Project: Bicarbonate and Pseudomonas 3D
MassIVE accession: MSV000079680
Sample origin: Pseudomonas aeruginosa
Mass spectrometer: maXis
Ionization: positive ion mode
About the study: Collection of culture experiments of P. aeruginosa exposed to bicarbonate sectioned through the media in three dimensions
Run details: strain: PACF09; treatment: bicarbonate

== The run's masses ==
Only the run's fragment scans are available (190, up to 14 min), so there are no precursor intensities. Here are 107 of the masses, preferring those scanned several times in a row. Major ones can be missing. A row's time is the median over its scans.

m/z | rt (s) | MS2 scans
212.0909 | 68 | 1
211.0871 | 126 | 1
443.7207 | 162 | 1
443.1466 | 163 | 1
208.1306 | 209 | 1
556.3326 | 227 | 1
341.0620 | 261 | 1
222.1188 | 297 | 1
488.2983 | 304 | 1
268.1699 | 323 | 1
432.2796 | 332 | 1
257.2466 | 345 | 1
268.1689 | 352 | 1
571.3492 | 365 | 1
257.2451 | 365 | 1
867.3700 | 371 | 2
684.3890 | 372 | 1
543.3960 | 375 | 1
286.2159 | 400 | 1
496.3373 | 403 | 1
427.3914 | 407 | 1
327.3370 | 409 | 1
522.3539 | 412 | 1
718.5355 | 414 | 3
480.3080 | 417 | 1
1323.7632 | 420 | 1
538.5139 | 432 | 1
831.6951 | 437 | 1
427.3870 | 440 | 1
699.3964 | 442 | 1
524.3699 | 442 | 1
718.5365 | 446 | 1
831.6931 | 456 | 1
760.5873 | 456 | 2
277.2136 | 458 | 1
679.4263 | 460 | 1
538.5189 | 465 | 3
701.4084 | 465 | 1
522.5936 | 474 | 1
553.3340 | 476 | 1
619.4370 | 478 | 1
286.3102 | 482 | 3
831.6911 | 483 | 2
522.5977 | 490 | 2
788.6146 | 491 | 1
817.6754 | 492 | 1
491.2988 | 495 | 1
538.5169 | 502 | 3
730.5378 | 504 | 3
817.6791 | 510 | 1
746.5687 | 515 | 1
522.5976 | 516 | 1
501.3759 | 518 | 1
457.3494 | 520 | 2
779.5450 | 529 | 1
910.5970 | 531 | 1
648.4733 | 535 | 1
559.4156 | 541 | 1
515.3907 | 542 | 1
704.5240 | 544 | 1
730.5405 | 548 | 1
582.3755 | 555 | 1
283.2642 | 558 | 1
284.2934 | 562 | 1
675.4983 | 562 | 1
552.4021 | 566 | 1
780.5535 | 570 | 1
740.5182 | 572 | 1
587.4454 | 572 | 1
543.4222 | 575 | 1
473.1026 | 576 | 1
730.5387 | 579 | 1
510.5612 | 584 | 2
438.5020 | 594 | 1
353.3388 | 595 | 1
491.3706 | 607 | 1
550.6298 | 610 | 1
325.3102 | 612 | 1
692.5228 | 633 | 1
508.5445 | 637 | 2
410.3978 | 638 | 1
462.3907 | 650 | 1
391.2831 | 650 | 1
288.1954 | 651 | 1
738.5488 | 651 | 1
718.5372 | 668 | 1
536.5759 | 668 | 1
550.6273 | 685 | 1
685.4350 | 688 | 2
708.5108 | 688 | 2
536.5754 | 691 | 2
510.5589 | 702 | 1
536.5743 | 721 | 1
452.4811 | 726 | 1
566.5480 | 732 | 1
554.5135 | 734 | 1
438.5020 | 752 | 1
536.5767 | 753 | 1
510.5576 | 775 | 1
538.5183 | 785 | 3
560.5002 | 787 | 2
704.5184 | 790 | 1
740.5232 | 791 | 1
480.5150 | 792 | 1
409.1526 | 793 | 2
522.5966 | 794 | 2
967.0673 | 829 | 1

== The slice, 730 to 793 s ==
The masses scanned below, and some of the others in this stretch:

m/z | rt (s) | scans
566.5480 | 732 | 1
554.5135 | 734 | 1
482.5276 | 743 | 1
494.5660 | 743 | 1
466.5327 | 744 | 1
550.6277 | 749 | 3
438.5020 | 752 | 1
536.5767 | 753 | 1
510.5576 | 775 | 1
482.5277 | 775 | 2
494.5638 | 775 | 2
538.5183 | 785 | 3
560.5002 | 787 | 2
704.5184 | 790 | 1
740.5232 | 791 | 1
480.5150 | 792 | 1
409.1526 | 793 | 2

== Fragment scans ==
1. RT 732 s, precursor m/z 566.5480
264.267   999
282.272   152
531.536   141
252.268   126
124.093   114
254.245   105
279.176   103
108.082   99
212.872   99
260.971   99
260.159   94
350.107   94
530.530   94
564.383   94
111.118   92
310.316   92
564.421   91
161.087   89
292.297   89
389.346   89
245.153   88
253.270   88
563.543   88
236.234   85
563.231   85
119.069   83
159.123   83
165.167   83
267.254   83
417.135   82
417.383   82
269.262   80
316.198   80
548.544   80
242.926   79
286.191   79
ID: A weak lead: Cer 36:1;O2, C36H71NO3, [M+H]+. A better scan would help confirm this. (p = 0.69).
Peaks:
530.530 C36H68NO+ (loss of 2 H2O)
264.267 C18H34N+
252.268 C17H34N+
119.069 C5H11O3+

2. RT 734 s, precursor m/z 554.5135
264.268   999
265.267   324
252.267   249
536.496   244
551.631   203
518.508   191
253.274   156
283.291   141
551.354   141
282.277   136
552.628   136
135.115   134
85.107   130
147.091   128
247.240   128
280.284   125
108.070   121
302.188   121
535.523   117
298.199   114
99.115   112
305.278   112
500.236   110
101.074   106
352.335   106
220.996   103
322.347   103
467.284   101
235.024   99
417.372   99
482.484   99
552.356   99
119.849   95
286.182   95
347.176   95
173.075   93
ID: Likely the lipid Cer 34:1;O3 (C34H67NO4, [M+H]+).

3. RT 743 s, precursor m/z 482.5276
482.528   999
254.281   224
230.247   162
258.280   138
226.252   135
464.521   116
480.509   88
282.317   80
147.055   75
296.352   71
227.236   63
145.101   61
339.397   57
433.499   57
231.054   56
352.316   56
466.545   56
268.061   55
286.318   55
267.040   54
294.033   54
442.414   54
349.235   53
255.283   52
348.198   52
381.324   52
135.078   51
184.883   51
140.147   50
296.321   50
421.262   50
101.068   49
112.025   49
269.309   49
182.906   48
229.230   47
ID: The ion is C32H68NO+. A better scan would help confirm this.

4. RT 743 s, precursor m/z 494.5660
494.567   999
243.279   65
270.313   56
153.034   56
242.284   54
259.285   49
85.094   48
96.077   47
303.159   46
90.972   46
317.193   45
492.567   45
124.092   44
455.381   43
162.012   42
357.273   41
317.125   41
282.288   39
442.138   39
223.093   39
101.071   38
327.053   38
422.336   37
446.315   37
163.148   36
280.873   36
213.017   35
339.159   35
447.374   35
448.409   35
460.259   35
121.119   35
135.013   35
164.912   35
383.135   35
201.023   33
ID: Ion formula probably C34H72N+.

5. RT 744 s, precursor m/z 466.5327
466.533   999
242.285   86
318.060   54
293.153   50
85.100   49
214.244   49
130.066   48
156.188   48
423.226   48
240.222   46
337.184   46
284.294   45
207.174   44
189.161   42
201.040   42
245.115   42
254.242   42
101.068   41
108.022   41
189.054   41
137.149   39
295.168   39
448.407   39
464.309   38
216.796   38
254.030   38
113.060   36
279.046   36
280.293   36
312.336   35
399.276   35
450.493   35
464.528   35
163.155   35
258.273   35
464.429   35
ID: Ion formula probably C32H68N+. A better scan would help confirm this.

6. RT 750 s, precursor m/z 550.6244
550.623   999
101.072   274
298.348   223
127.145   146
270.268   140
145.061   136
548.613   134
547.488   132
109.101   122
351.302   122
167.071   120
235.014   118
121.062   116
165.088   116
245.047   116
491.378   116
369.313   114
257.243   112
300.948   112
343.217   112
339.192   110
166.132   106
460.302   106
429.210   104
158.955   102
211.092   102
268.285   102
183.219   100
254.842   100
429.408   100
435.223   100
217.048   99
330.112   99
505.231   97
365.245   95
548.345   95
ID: Ion formula probably C38H80N+. A better scan would help confirm this. Some main peaks are unassigned, so the spectrum may be mixed.

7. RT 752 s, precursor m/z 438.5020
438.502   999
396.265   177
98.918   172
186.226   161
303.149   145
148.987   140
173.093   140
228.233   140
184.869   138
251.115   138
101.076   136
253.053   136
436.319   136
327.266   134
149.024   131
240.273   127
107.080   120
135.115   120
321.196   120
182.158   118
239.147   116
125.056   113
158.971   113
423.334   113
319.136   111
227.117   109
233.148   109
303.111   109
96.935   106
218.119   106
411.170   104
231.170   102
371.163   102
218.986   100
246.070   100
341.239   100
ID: Ion formula probably C30H64N+. A better scan would help confirm this. Some main peaks are unassigned, so the spectrum may be mixed.

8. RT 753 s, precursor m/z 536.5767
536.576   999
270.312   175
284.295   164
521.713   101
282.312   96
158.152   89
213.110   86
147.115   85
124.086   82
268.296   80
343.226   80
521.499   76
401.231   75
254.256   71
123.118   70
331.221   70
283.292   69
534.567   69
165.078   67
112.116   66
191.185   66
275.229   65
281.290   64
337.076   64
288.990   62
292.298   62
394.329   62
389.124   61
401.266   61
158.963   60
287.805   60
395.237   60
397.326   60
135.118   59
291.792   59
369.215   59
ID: Ion formula probably C36H74NO+. A better scan would help confirm this.

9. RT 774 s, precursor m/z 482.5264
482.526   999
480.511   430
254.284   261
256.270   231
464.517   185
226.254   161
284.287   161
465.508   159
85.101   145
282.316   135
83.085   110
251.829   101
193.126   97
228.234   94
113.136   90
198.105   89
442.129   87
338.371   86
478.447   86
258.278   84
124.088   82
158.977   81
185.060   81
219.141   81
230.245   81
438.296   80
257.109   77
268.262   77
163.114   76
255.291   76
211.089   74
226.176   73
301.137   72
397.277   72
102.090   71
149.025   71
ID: The ion is C32H68NO+. A better scan would help confirm this.

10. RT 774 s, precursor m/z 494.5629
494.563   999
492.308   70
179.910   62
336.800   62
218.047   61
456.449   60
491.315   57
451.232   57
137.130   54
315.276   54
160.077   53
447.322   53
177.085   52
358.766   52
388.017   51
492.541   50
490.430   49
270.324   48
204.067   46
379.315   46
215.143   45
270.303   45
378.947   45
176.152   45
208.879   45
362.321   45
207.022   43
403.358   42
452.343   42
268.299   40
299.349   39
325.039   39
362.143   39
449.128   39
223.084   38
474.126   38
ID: Ion formula probably C34H72N+. A better scan would help confirm this.

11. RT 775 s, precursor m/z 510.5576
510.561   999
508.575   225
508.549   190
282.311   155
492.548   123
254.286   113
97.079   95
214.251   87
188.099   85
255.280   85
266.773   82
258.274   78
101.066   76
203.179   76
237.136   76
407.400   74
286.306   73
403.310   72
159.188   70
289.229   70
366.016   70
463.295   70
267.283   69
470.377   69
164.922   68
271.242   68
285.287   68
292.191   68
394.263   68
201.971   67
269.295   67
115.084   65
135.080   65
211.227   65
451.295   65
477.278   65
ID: Ion formula probably C34H72NO+. A better scan would help confirm this.

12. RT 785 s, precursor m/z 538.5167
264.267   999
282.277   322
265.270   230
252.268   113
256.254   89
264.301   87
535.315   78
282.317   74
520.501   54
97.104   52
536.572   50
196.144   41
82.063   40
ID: The fragments point to ceramide: Cer 18:1;O2/16:0, C34H67NO3, [M+H]+.
Peaks:
282.317 C19H40N+
282.277 C18H36NO+
264.267 C18H34N+
252.268 C17H34N+

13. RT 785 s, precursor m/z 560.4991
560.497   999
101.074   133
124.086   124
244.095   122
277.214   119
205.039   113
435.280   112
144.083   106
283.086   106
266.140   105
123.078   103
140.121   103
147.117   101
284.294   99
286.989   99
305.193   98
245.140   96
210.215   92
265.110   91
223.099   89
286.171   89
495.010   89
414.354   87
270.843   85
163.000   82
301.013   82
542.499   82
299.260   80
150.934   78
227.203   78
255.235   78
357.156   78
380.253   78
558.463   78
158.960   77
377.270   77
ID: Elutes with scan 12, and together they fit one molecule, C34H67NO3, as [M+H]+ there and [M+Na]+ here. The ion is then C34H67NNaO3+.

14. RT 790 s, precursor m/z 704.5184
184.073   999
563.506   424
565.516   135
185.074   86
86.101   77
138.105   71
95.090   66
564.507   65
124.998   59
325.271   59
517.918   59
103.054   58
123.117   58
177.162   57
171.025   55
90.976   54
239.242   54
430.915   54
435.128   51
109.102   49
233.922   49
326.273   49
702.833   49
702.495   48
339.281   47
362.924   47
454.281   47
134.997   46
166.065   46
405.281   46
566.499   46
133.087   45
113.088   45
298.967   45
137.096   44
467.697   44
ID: Ion formula probably C38H75NO8P+. (p = 0.74). Class: Glycerophospholipids.
Peaks:
565.516 C36H69O4+
563.506 C36H67O4+
325.271 C20H37O3+
184.073 C5H15NO4P+
166.065 C12H8N+
137.096 C9H13O+
124.998 C2H6O4P+
123.117 C9H15+
103.054 C8H7+

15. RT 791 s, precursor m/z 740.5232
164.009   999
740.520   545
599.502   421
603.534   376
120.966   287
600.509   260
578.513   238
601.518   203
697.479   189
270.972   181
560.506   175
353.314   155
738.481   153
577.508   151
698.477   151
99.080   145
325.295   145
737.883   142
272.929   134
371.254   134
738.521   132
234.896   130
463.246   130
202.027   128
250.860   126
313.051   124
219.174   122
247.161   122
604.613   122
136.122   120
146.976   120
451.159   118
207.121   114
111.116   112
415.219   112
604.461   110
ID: A weak lead: PE 36:4, C41H74NO8P, [M+H]+. (p = 0.57).
Peaks:
740.520 C41H75NO8P+ precursor
698.477 C38H69NO8P+ (loss of C3H6)
697.479 C39H70O8P+ (loss of C2H5N)
603.534 C39H71O4+
601.518 C39H69O4+
600.509 C35H71NO4P+
599.502 C39H67O4+
578.513 C36H68NO4+
560.506 C36H66NO3+
463.246 C22H40O8P+
371.254 C17H40O6P+
219.174 C15H23O+
164.009 C4H7NO4P+
111.116 C8H15+
99.080 C6H11O+

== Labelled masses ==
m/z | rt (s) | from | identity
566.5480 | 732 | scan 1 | tentatively Cer 36:1;O2, C36H71NO3 [M+H]+
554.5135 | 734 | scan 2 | likely Cer 34:1;O3, C34H67NO4 [M+H]+
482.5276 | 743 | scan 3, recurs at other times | probably C32H68NO+ (perhaps background, or a peak's tail)
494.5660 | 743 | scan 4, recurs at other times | tentatively C34H72N+ (perhaps background, or a peak's tail)
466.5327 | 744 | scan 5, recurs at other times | tentatively C32H68N+ (perhaps background, or a peak's tail)
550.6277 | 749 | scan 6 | tentatively C38H80N+ (the spectrum may be mixed)
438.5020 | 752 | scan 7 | tentatively C30H64N+ (the spectrum may be mixed)
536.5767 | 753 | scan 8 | tentatively C36H74NO+
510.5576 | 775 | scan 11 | tentatively C34H72NO+
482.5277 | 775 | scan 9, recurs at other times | probably C32H68NO+ (perhaps background, or a peak's tail)
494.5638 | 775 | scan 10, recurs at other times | tentatively C34H72N+ (perhaps background, or a peak's tail)
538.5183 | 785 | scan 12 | Cer 18:1;O2/16:0, C34H67NO3 [M+H]+
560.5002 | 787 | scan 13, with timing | probably [M+Na]+ of the molecule that gives 538.5183 (Cer 18:1;O2/16:0)
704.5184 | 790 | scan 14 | tentatively C38H75NO8P+
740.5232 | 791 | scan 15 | tentatively PE 36:4, C41H74NO8P [M+H]+
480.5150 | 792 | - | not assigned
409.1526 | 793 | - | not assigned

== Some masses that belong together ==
- At 785 s, 2 masses probably come from one molecule, Cer 18:1;O2/16:0 (C34H67NO3): 538.5183 [M+H]+ and 560.5002 [M+Na]+.